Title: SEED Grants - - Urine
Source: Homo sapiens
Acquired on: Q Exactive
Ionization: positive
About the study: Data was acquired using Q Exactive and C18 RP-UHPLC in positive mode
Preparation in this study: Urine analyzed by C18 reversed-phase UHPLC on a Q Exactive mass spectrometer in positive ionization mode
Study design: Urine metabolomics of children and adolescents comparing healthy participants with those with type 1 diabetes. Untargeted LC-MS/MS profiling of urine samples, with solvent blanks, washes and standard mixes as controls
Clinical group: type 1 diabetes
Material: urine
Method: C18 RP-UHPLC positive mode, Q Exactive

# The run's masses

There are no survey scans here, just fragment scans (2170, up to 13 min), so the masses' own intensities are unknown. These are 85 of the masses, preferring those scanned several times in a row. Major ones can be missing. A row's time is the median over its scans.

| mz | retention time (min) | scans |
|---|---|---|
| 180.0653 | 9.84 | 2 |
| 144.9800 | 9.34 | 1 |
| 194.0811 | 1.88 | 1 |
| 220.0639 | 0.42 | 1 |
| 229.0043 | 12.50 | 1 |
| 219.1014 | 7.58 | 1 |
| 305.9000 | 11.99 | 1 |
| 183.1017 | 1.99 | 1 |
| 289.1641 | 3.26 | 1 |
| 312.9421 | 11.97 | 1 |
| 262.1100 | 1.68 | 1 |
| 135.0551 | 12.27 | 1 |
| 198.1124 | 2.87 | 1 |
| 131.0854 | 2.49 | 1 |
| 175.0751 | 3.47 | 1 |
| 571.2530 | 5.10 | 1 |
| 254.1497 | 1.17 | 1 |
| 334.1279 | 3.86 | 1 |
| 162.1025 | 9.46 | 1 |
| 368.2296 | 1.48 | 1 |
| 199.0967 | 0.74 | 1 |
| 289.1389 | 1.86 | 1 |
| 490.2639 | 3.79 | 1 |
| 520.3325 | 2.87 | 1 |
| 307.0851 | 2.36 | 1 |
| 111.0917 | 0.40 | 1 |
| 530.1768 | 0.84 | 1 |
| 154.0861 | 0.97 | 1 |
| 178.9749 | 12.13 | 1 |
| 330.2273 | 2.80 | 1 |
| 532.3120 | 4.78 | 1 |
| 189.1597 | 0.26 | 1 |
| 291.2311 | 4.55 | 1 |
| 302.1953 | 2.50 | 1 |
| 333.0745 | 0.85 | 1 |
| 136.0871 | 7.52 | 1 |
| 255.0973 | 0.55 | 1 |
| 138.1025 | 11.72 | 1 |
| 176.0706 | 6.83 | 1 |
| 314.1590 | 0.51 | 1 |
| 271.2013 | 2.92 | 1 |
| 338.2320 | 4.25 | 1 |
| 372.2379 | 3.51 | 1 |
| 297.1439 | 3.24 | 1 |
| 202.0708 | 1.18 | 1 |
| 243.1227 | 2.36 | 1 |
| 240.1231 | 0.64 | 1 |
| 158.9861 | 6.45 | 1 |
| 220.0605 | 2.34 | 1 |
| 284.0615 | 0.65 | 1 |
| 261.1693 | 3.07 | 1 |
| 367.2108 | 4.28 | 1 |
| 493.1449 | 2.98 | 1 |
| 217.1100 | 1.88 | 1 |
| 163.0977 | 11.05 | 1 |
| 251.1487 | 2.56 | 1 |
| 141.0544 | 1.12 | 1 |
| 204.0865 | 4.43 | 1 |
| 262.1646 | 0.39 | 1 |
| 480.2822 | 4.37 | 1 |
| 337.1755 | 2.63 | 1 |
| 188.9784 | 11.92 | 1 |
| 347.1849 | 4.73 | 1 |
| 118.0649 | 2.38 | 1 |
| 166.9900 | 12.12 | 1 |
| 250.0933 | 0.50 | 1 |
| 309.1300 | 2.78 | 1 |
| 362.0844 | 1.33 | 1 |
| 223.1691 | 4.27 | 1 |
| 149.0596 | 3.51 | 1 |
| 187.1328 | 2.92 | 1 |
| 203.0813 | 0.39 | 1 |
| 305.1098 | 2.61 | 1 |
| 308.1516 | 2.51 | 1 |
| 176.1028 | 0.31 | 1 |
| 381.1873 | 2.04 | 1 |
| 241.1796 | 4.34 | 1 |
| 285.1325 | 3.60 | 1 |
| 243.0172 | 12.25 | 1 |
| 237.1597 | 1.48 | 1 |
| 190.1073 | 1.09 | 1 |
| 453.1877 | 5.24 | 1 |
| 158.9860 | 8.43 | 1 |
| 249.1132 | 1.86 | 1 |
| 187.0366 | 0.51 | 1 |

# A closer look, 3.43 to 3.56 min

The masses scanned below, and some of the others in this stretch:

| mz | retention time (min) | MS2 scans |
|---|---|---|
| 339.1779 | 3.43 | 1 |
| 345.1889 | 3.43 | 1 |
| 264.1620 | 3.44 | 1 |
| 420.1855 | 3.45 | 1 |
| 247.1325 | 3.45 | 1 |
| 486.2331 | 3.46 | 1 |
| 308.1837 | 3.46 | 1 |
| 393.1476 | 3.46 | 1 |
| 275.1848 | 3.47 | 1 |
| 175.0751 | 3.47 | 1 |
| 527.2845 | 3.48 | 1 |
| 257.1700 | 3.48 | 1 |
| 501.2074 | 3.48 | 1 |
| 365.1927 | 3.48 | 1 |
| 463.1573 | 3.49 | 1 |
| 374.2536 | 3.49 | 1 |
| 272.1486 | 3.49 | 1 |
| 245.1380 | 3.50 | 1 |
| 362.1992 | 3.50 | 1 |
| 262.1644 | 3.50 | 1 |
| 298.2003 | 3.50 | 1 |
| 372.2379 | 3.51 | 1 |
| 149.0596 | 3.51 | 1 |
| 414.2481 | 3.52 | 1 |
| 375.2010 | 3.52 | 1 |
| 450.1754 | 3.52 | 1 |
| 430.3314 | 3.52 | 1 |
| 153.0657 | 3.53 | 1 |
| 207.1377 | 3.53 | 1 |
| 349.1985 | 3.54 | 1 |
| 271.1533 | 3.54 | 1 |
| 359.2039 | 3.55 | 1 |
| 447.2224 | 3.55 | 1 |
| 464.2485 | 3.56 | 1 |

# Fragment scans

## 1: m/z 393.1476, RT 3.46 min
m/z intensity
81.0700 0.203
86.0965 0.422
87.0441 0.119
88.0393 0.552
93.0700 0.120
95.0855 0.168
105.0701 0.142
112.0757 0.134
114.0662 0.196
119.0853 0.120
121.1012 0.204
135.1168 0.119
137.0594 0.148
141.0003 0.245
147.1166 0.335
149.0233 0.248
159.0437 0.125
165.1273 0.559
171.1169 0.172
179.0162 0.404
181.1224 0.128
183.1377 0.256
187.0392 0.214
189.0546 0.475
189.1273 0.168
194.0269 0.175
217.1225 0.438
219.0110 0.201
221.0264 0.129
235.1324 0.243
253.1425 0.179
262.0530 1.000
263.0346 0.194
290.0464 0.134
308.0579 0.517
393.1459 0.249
C19H25N2O5S+; most likely C19H24N2O5S as [M+H]+. No structure assigned. This scan alone may not settle the call.
Peak formulas, by exact mass: 393.1459 = C19H25N2O5S+ (precursor) | 308.0579 = C14H14NO5S+ (C5H11N lost) | 262.0530 = C13H12NO3S+ | 253.1425 = C14H21O4+ | 235.1324 = C14H19O3+ | 221.0264 = C11H9O3S+ | 219.0110 = C11H7O3S+ | 217.1225 = C14H17O2+ | 194.0269 = C9H8NO2S+ | 189.1273 = C13H17O+ | 189.0546 = C11H9O3+ | 183.1377 = C11H19O2+ | 181.1224 = C11H17O2+ | 179.0162 = C9H7O2S+ | 171.1169 = C13H15+ | 165.1273 = C11H17O+ | 159.0437 = C10H7O2+ | 149.0233 = C8H5O3+ | 147.1166 = C11H15+ | 141.0003 = C6H5O2S+ | 137.0594 = C8H9O2+ | 135.1168 = C10H15+ | 121.1012 = C9H13+ | 119.0853 = C9H11+ | 112.0757 = C6H10NO+ | 105.0701 = C8H9+ | 95.0855 = C7H11+ | 93.0700 = C7H9+ | 88.0393 = C3H6NO2+ | 87.0441 = C4H7O2+ | 86.0965 = C5H12N+ | 81.0700 = C6H9+

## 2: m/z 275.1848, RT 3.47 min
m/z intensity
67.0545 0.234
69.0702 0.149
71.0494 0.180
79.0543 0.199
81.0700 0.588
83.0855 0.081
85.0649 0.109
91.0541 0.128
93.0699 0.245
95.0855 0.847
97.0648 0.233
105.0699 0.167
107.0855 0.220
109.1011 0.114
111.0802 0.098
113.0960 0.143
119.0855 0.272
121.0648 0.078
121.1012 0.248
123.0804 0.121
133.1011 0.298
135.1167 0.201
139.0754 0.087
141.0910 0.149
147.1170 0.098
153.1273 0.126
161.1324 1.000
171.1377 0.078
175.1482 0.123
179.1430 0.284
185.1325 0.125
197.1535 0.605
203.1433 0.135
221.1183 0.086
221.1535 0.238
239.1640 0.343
C14H27O5+; most likely C14H26O5 as [M+H]+. No structure assigned.
Peak formulas, by exact mass: 239.1640 = C14H23O3+ (2 H2O lost) | 221.1535 = C14H21O2+ (3 H2O lost) | 203.1433 = C14H19O+ | 197.1535 = C12H21O2+ (C2H6O3 lost) | 185.1325 = C14H17+ | 179.1430 = C12H19O+ | 175.1482 = C13H19+ | 171.1377 = C10H19O2+ | 161.1324 = C12H17+ | 153.1273 = C10H17O+ | 147.1170 = C11H15+ | 141.0910 = C8H13O2+ | 139.0754 = C8H11O2+ | 135.1167 = C10H15+ | 133.1011 = C10H13+ | 123.0804 = C8H11O+ | 121.1012 = C9H13+ | 121.0648 = C8H9O+ | 119.0855 = C9H11+ | 113.0960 = C7H13O+ | 111.0802 = C7H11O+ | 109.1011 = C8H13+ | 107.0855 = C8H11+ | 105.0699 = C8H9+ | 97.0648 = C6H9O+ | 95.0855 = C7H11+ | 93.0699 = C7H9+ | 91.0541 = C7H7+ | 85.0649 = C5H9O+ | 83.0855 = C6H11+ | 81.0700 = C6H9+ | 79.0543 = C6H7+ | 71.0494 = C4H7O+ | 69.0702 = C5H9+ | 67.0545 = C5H7+

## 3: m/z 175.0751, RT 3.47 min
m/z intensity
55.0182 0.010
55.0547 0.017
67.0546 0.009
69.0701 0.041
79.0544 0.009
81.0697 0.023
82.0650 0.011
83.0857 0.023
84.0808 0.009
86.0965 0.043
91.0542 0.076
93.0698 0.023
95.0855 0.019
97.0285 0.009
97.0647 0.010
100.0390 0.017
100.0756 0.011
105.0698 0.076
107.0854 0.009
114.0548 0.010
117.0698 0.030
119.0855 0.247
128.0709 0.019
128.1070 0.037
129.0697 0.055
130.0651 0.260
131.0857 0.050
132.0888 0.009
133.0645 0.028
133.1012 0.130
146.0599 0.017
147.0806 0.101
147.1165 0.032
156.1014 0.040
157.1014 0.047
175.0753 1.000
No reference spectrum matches. Formula: undetermined. Losses from the precursor: CO to 147.0806, C2H2O to 133.0645, CO2 to 131.0857, CH2O2 to 129.0697. Fragments with one fitting formula: 131.0857 C10H11+, 130.0651 C9H8N+, 129.0697 C10H9+, 119.0855 C9H11+, 117.0698 C9H9+, 105.0698 C8H9+, 95.0855 C7H11+, 93.0698 C7H9+, 91.0542 C7H7+, 86.0965 C5H12N+, 83.0857 C6H11+, 81.0697 C6H9+, 69.0701 C5H9+, 55.0547 C4H7+.

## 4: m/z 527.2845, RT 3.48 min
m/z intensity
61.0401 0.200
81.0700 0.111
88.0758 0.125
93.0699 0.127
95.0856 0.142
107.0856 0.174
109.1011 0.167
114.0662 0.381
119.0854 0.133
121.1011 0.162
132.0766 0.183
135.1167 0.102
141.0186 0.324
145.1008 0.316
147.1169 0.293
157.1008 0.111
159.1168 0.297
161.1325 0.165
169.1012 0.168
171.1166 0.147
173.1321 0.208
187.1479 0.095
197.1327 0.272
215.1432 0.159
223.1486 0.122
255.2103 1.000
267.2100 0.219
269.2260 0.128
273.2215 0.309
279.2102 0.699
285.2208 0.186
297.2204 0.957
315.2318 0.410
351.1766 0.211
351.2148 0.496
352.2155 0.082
C27H43O10+; most likely C27H42O10 as [M+H]+. No structure assigned. Likely class: Steroids and steroid derivatives.
Peak formulas, by exact mass: 351.2148 = C20H31O5+ | 315.2318 = C21H31O2+ | 297.2204 = C21H29O+ | 285.2208 = C20H29O+ | 279.2102 = C21H27+ | 273.2215 = C19H29O+ | 269.2260 = C20H29+ | 267.2100 = C20H27+ | 255.2103 = C19H27+ | 223.1486 = C17H19+ | 215.1432 = C15H19O+ | 197.1327 = C15H17+ | 187.1479 = C14H19+ | 173.1321 = C13H17+ | 171.1166 = C13H15+ | 169.1012 = C13H13+ | 161.1325 = C12H17+ | 159.1168 = C12H15+ | 157.1008 = C12H13+ | 147.1169 = C11H15+ | 145.1008 = C11H13+ | 141.0186 = C6H5O4+ | 135.1167 = C10H15+ | 121.1011 = C9H13+ | 119.0854 = C9H11+ | 109.1011 = C8H13+ | 107.0856 = C8H11+ | 95.0856 = C7H11+ | 93.0699 = C7H9+ | 81.0700 = C6H9+

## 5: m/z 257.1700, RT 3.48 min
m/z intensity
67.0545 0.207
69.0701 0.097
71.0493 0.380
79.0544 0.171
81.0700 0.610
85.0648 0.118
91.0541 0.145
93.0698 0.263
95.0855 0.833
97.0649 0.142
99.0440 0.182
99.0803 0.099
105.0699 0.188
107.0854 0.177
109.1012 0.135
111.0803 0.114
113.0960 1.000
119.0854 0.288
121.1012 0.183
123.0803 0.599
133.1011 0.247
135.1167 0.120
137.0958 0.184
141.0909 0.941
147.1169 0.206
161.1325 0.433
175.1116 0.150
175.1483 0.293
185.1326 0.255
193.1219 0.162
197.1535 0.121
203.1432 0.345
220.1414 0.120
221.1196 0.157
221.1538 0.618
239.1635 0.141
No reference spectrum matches. Formula: undetermined. Fragments with one fitting formula: 135.1167 C10H15+, 121.1012 C9H13+, 109.1012 C8H13+, 107.0854 C8H11+, 97.0649 C6H9O+, 95.0855 C7H11+, 93.0698 C7H9+, 85.0648 C5H9O+, 81.0700 C6H9+, 79.0544 C6H7+, 71.0493 C4H7O+, 69.0701 C5H9+, 67.0545 C5H7+.

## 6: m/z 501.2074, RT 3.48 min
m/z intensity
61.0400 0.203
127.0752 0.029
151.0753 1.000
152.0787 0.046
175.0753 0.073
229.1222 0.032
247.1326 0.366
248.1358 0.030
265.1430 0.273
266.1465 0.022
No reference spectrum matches. Tentative formulas, best first: C22H33N2O11+ 0.38.

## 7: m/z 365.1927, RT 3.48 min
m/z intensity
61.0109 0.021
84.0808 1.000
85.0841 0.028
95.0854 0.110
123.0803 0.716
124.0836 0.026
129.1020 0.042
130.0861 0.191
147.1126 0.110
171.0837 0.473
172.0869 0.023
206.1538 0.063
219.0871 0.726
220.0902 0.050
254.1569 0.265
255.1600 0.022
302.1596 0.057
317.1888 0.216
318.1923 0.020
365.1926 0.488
C16H33N2O3S2+; most likely C16H32N2O3S2 as [M+H]+. No structure assigned. Likely class: Carboxylic acids and derivatives.
Possible structures for C16H32N2O3S2 [M+H]+ (probability): CSCCC(CCCCC(=O)NCCCCC(N)C(=O)O)SC (in silico): 0.18 | none of these: 0.82
Peak formulas, by exact mass: 365.1926 = C16H33N2O3S2+ (precursor) | 317.1888 = C15H29N2O3S+ (CH4S lost) | 302.1596 = C15H28NOS2+ (CH5NO2 lost) | 254.1569 = C14H24NOS+ | 219.0871 = C10H19OS2+ | 206.1538 = C13H20NO+ | 171.0837 = C9H15OS+ | 147.1126 = C6H15N2O2+ | 130.0861 = C6H12NO2+ | 129.1020 = C6H13N2O+ | 123.0803 = C8H11O+ | 95.0854 = C7H11+ | 84.0808 = C5H10N+

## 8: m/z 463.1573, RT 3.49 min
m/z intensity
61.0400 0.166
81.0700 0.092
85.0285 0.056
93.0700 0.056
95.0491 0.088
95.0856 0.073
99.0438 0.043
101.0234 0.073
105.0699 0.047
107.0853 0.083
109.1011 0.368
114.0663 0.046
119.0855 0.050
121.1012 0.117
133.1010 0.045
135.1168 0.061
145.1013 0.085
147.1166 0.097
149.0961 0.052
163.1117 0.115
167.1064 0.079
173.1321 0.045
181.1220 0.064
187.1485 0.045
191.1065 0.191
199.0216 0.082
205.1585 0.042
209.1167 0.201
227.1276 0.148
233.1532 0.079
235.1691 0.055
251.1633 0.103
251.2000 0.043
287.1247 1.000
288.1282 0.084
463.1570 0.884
C21H28NaO10+; most likely C21H28O10 as [M+Na]+. No structure assigned.
Peak formulas, by exact mass: 463.1570 = C21H28NaO10+ (precursor) | 287.1247 = C15H20NaO4+ | 251.1633 = C15H23O3+ | 235.1691 = C15H23O2+ | 233.1532 = C15H21O2+ | 227.1276 = C12H19O4+ | 209.1167 = C12H17O3+ | 205.1585 = C14H21O+ | 199.0216 = C6H8NaO6+ | 191.1065 = C12H15O2+ | 187.1485 = C14H19+ | 181.1220 = C11H17O2+ | 173.1321 = C13H17+ | 167.1064 = C10H15O2+ | 163.1117 = C11H15O+ | 149.0961 = C10H13O+ | 147.1166 = C11H15+ | 145.1013 = C11H13+ | 135.1168 = C10H15+ | 133.1010 = C10H13+ | 121.1012 = C9H13+ | 119.0855 = C9H11+ | 109.1011 = C8H13+ | 107.0853 = C8H11+ | 105.0699 = C8H9+ | 101.0234 = C4H5O3+ | 99.0438 = C5H7O2+ | 95.0856 = C7H11+ | 95.0491 = C6H7O+ | 93.0700 = C7H9+ | 85.0285 = C4H5O2+ | 81.0700 = C6H9+

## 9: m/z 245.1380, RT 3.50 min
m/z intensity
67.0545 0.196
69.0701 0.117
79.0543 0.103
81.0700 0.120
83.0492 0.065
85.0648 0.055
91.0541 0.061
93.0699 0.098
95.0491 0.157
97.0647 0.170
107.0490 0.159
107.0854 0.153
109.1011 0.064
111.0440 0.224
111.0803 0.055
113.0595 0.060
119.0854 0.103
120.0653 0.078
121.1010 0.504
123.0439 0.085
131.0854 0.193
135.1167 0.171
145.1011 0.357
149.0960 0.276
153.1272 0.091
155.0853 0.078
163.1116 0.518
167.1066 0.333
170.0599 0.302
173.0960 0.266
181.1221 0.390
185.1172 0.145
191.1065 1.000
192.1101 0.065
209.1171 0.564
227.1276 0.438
C12H21O5+; most likely C12H20O5 as [M+H]+. No structure assigned.
Peak formulas, by exact mass: 227.1276 = C12H19O4+ (H2O lost) | 209.1171 = C12H17O3+ (2 H2O lost) | 191.1065 = C12H15O2+ (3 H2O lost) | 185.1172 = C10H17O3+ (C2H4O2 lost) | 181.1221 = C11H17O2+ (CH2O2 + H2O lost) | 173.0960 = C12H13O+ | 167.1066 = C10H15O2+ (C2H6O3 lost) | 163.1116 = C11H15O+ | 155.0853 = C12H11+ | 153.1272 = C10H17O+ (C2H4O4 lost) | 149.0960 = C10H13O+ | 145.1011 = C11H13+ | 135.1167 = C10H15+ | 131.0854 = C10H11+ | 123.0439 = C7H7O2+ | 121.1010 = C9H13+ | 119.0854 = C9H11+ | 113.0595 = C6H9O2+ | 111.0803 = C7H11O+ | 111.0440 = C6H7O2+ | 109.1011 = C8H13+ | 107.0854 = C8H11+ | 107.0490 = C7H7O+ | 97.0647 = C6H9O+ | 95.0491 = C6H7O+ | 93.0699 = C7H9+ | 91.0541 = C7H7+ | 85.0648 = C5H9O+ | 83.0492 = C5H7O+ | 81.0700 = C6H9+ | 79.0543 = C6H7+ | 69.0701 = C5H9+ | 67.0545 = C5H7+

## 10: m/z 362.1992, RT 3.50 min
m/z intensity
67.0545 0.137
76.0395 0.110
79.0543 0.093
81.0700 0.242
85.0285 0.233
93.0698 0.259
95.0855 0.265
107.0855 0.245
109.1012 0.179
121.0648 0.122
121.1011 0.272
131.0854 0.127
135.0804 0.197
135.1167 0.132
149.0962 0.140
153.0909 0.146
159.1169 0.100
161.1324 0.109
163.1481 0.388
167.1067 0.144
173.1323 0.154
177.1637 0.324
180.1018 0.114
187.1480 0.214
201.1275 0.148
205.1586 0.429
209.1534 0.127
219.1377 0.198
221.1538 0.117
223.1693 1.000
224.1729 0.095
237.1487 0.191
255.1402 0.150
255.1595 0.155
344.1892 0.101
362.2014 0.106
C17H32NO5S+; most likely C17H31NO5S as [M+H]+. No structure assigned.
Peak formulas, by exact mass: 362.2014 = C17H32NO5S+ (precursor) | 344.1892 = C17H30NO4S+ (H2O lost) | 255.1595 = C14H23O4+ | 255.1402 = C14H23O2S+ | 237.1487 = C14H21O3+ | 223.1693 = C14H23O2+ | 221.1538 = C14H21O2+ | 219.1377 = C14H19O2+ | 209.1534 = C13H21O2+ | 205.1586 = C14H21O+ | 201.1275 = C14H17O+ | 187.1480 = C14H19+ | 180.1018 = C10H14NO2+ | 177.1637 = C13H21+ | 173.1323 = C13H17+ | 167.1067 = C10H15O2+ | 163.1481 = C12H19+ | 161.1324 = C12H17+ | 159.1169 = C12H15+ | 153.0909 = C9H13O2+ | 149.0962 = C10H13O+ | 135.1167 = C10H15+ | 135.0804 = C9H11O+ | 131.0854 = C10H11+ | 121.1011 = C9H13+ | 121.0648 = C8H9O+ | 109.1012 = C8H13+ | 107.0855 = C8H11+ | 95.0855 = C7H11+ | 93.0698 = C7H9+ | 85.0285 = C4H5O2+ | 81.0700 = C6H9+ | 79.0543 = C6H7+ | 76.0395 = C2H6NO2+ | 67.0545 = C5H7+

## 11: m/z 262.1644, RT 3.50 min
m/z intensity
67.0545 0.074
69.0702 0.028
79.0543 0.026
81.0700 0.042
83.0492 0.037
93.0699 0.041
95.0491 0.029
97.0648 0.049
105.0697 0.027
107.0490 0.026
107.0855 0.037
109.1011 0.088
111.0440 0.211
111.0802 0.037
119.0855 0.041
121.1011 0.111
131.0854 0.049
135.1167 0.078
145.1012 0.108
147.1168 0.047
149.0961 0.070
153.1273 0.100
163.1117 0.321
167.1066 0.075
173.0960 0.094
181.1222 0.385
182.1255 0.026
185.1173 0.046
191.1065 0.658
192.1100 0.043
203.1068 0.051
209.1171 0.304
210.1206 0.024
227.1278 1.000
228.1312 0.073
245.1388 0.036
Appears at about the same time as scan 9, and together they fit one molecule, C12H20O5, as [M+H]+ there and [M+NH4]+ here. The ion is then C12H24NO5+.
Peak formulas, by exact mass: 227.1278 = C12H19O4+ (H2O + NH3 lost) | 209.1171 = C12H17O3+ (2 H2O + NH3 lost) | 191.1065 = C12H15O2+ | 185.1173 = C10H17O3+ (C2H7NO2 lost) | 181.1222 = C11H17O2+ | 173.0960 = C12H13O+ | 167.1066 = C10H15O2+ | 163.1117 = C11H15O+ | 153.1273 = C10H17O+ | 149.0961 = C10H13O+ | 147.1168 = C11H15+ | 145.1012 = C11H13+ | 135.1167 = C10H15+ | 131.0854 = C10H11+ | 121.1011 = C9H13+ | 119.0855 = C9H11+ | 111.0440 = C6H7O2+ | 109.1011 = C8H13+ | 97.0648 = C6H9O+ | 93.0699 = C7H9+ | 81.0700 = C6H9+ | 67.0545 = C5H7+

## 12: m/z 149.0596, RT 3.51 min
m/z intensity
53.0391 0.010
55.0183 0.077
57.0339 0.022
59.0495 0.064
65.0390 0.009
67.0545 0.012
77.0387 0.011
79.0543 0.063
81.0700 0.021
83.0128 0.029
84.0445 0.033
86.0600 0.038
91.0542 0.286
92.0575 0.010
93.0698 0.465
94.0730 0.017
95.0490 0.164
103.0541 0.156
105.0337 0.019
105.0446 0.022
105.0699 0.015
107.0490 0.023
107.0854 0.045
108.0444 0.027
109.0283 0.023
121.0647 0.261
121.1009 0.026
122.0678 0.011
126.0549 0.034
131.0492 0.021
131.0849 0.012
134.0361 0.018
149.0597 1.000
Composition C9H9O2+; not identified further.
Peak formulas, by exact mass: 149.0597 = C9H9O2+ (precursor) | 131.0492 = C9H7O+ (H2O lost) | 121.0647 = C8H9O+ (CO lost) | 109.0283 = C6H5O2+ (C3H4 lost) | 107.0490 = C7H7O+ (C2H2O lost) | 105.0337 = C7H5O+ (C2H4O lost) | 103.0541 = C8H7+ (CH2O2 lost) | 95.0490 = C6H7O+ (C3H2O lost) | 93.0698 = C7H9+ (C2O2 lost) | 91.0542 = C7H7+ (C2H2O2 lost) | 83.0128 = C4H3O2+ (C5H6 lost) | 79.0543 = C6H7+ (C3H2O2 lost) | 57.0339 = C3H5O+ (C6H4O lost) | 55.0183 = C3H3O+ (C6H6O lost)

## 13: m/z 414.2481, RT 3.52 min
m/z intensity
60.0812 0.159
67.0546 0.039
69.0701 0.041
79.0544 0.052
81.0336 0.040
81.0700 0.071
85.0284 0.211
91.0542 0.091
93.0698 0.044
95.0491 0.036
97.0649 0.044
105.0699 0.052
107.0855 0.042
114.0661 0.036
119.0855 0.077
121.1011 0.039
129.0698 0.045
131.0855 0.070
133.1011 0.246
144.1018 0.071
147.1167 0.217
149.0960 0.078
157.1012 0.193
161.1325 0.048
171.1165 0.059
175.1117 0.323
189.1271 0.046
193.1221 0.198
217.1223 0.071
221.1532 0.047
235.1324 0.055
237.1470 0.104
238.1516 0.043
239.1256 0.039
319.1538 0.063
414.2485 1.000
C21H36NO7+; most likely C21H35NO7 as [M+H]+. No structure assigned.
Peak formulas, by exact mass: 414.2485 = C21H36NO7+ (precursor) | 319.1538 = C18H23O5+ | 235.1324 = C14H19O3+ | 221.1532 = C14H21O2+ | 217.1223 = C14H17O2+ | 193.1221 = C12H17O2+ | 189.1271 = C13H17O+ | 175.1117 = C12H15O+ | 171.1165 = C13H15+ | 161.1325 = C12H17+ | 157.1012 = C12H13+ | 149.0960 = C10H13O+ | 147.1167 = C11H15+ | 144.1018 = C7H14NO2+ | 133.1011 = C10H13+ | 131.0855 = C10H11+ | 129.0698 = C10H9+ | 121.1011 = C9H13+ | 119.0855 = C9H11+ | 107.0855 = C8H11+ | 105.0699 = C8H9+ | 97.0649 = C6H9O+ | 95.0491 = C6H7O+ | 93.0698 = C7H9+ | 91.0542 = C7H7+ | 85.0284 = C4H5O2+ | 81.0700 = C6H9+ | 81.0336 = C5H5O+ | 79.0544 = C6H7+ | 69.0701 = C5H9+ | 67.0546 = C5H7+ | 60.0812 = C3H10N+

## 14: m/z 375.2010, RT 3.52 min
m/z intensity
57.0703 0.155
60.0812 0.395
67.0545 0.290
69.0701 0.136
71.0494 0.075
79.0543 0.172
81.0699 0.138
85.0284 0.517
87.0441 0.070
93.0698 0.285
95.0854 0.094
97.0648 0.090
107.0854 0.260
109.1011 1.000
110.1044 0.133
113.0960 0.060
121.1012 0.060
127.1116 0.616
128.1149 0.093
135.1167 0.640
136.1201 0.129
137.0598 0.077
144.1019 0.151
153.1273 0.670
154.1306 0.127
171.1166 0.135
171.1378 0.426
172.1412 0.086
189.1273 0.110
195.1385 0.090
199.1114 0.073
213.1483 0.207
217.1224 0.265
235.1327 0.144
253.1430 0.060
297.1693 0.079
Ion formula probably C18H31O8+.
Peak formulas, by exact mass: 297.1693 = C16H25O5+ (C2H6O3 lost) | 253.1430 = C14H21O4+ | 213.1483 = C12H21O3+ | 199.1114 = C14H15O+ | 195.1385 = C12H19O2+ | 189.1273 = C13H17O+ | 171.1378 = C10H19O2+ | 171.1166 = C13H15+ | 153.1273 = C10H17O+ | 137.0598 = C8H9O2+ | 135.1167 = C10H15+ | 127.1116 = C8H15O+ | 121.1012 = C9H13+ | 113.0960 = C7H13O+ | 109.1011 = C8H13+ | 107.0854 = C8H11+ | 97.0648 = C6H9O+ | 95.0854 = C7H11+ | 93.0698 = C7H9+ | 87.0441 = C4H7O2+ | 85.0284 = C4H5O2+ | 81.0699 = C6H9+ | 79.0543 = C6H7+ | 71.0494 = C4H7O+ | 69.0701 = C5H9+ | 67.0545 = C5H7+ | 57.0703 = C4H9+

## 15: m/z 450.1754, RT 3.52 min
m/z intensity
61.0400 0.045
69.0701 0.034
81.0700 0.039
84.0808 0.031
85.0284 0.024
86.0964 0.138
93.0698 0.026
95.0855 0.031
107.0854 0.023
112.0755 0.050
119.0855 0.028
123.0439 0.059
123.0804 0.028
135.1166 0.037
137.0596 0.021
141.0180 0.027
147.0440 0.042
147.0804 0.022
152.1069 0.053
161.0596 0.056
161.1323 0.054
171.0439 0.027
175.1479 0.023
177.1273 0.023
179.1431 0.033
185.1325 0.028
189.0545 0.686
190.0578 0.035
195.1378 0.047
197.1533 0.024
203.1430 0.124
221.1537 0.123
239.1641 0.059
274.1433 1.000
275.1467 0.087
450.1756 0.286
C22H28NO9+; most likely C22H27NO9 as [M+H]+. No structure assigned.
Possible structures for C22H27NO9 [M+H]+ (probability): O=C(O)C1OC(Oc2cc(C=CC=CC(=O)N3CCCCC3)ccc2O)C(O)C(O)C1O: 0.19 | O=C(O)C1OC(Oc2ccc(C=CC=CC(=O)N3CCCCC3)cc2O)C(O)C(O)C1O (in silico): 0.07 | none of these: 0.74
Peak formulas, by exact mass: 450.1756 = C22H28NO9+ (precursor) | 274.1433 = C16H20NO3+ | 239.1641 = C14H23O3+ | 221.1537 = C14H21O2+ | 203.1430 = C14H19O+ | 195.1378 = C12H19O2+ | 189.0545 = C11H9O3+ | 161.1323 = C12H17+ | 161.0596 = C10H9O2+ | 152.1069 = C9H14NO+ | 147.0440 = C9H7O2+ | 123.0439 = C7H7O2+ | 112.0755 = C6H10NO+ | 86.0964 = C5H12N+

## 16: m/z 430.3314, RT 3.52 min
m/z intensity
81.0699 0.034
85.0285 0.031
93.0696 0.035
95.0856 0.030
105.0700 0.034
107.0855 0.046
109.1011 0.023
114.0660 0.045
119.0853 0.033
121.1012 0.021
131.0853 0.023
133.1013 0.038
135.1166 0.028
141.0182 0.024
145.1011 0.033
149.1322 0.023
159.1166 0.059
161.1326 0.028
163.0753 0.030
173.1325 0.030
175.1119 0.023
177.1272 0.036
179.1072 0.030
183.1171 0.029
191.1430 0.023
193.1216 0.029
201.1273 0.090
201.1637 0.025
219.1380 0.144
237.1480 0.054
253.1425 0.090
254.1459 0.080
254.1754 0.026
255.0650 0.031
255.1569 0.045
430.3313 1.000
C27H44NO3+; most likely C27H43NO3 as [M+H]+. No structure assigned.
Peak formulas, by exact mass: 430.3313 = C27H44NO3+ (precursor) | 254.1754 = C14H24NO3+ | 237.1480 = C14H21O3+ | 219.1380 = C14H19O2+ | 201.1637 = C15H21+ | 201.1273 = C14H17O+ | 193.1216 = C12H17O2+ | 191.1430 = C13H19O+ | 183.1171 = C14H15+ | 179.1072 = C11H15O2+ | 177.1272 = C12H17O+ | 175.1119 = C12H15O+ | 173.1325 = C13H17+ | 163.0753 = C10H11O2+ | 161.1326 = C12H17+ | 159.1166 = C12H15+ | 149.1322 = C11H17+ | 145.1011 = C11H13+ | 135.1166 = C10H15+ | 133.1013 = C10H13+ | 131.0853 = C10H11+ | 121.1012 = C9H13+ | 119.0853 = C9H11+ | 109.1011 = C8H13+ | 107.0855 = C8H11+ | 105.0700 = C8H9+ | 95.0856 = C7H11+ | 93.0696 = C7H9+ | 85.0285 = C4H5O2+ | 81.0699 = C6H9+

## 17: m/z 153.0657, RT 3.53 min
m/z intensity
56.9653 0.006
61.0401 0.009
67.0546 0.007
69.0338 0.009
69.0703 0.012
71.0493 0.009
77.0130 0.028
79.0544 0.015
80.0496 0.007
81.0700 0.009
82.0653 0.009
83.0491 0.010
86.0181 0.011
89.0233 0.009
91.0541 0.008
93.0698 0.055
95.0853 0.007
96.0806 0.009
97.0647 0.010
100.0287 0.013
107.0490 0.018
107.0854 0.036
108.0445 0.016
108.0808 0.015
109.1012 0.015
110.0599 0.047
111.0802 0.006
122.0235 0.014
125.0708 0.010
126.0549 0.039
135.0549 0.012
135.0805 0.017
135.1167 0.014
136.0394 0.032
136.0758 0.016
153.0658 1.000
Composition C7H9N2O2+; not identified further.
Peak formulas, by exact mass: 153.0658 = C7H9N2O2+ (precursor) | 136.0394 = C7H6NO2+ (NH3 lost) | 135.0549 = C7H7N2O+ (H2O lost) | 126.0549 = C6H8NO2+ (HCN lost) | 125.0708 = C6H9N2O+ (CO lost) | 122.0235 = C6H4NO2+ (CH5N lost) | 110.0599 = C6H8NO+ (HNCO lost) | 108.0445 = C6H6NO+ (CH3NO lost) | 97.0647 = C6H9O+ (CN2O lost) | 83.0491 = C5H7O+ (C2H2N2O lost) | 82.0653 = C5H8N+ (C2HNO2 lost) | 81.0700 = C6H9+ (CN2O2 lost) | 80.0496 = C5H6N+ (C2H3NO2 lost) | 79.0544 = C6H7+ (CH2N2O2 lost) | 77.0130 = C4HN2+ (C3H8O2 lost) | 71.0493 = C4H7O+ (C3H2N2O lost) | 69.0703 = C5H9+ (C2N2O2 lost) | 69.0338 = C4H5O+ (C3H4N2O lost) | 67.0546 = C5H7+ (C2H2N2O2 lost)

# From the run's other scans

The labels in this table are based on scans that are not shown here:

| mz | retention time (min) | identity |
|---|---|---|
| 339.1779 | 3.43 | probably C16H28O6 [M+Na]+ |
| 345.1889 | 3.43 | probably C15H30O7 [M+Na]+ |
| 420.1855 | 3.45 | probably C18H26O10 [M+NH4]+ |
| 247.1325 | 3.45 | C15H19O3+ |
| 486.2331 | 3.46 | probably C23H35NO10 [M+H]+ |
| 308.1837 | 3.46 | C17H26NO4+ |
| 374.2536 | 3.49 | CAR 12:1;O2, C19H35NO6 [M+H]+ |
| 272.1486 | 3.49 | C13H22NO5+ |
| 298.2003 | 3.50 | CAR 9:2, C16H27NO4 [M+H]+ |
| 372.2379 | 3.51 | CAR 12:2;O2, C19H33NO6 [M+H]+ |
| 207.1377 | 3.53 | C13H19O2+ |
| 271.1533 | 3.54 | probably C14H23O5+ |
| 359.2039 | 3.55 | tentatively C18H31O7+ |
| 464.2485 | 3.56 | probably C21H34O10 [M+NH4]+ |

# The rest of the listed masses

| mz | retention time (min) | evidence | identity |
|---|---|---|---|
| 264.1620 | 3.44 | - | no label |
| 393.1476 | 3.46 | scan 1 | probably C19H24N2O5S [M+H]+ |
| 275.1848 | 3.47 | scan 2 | probably C14H26O5 [M+H]+ |
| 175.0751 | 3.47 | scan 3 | no label |
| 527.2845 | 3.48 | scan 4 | probably C27H42O10 [M+H]+ |
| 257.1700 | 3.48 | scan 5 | no label |
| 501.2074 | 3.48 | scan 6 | no label |
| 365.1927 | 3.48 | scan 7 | probably C16H32N2O3S2 [M+H]+ |
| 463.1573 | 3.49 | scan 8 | probably C21H28O10 [M+Na]+ |
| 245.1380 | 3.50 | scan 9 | probably C12H20O5 [M+H]+ |
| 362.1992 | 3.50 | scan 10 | probably C17H31NO5S [M+H]+ |
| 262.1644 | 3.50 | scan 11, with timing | probably [M+NH4]+ of the molecule that gives 245.1380 (C12H20O5) |
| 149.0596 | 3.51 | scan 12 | C9H9O2+ |
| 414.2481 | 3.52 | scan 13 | probably C21H35NO7 [M+H]+ |
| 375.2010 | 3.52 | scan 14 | tentatively C18H31O8+ |
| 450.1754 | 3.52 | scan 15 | probably C22H27NO9 [M+H]+ |
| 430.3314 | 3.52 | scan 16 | probably C27H43NO3 [M+H]+ |
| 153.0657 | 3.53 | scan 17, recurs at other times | C7H9N2O2+ (perhaps background, or a peak's tail) |
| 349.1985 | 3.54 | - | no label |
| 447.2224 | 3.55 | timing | probably [M+H]+ of the molecule that gives 464.2485 (C21H34O10) |

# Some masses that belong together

- At 3.50 min, 2 masses probably come from one molecule, C12H20O5: 245.1380 [M+H]+ and 262.1644 [M+NH4]+.
- At 3.56 min, 2 masses probably come from one molecule, C21H34O10: 464.2485 [M+NH4]+ and 447.2224 [M+H]+.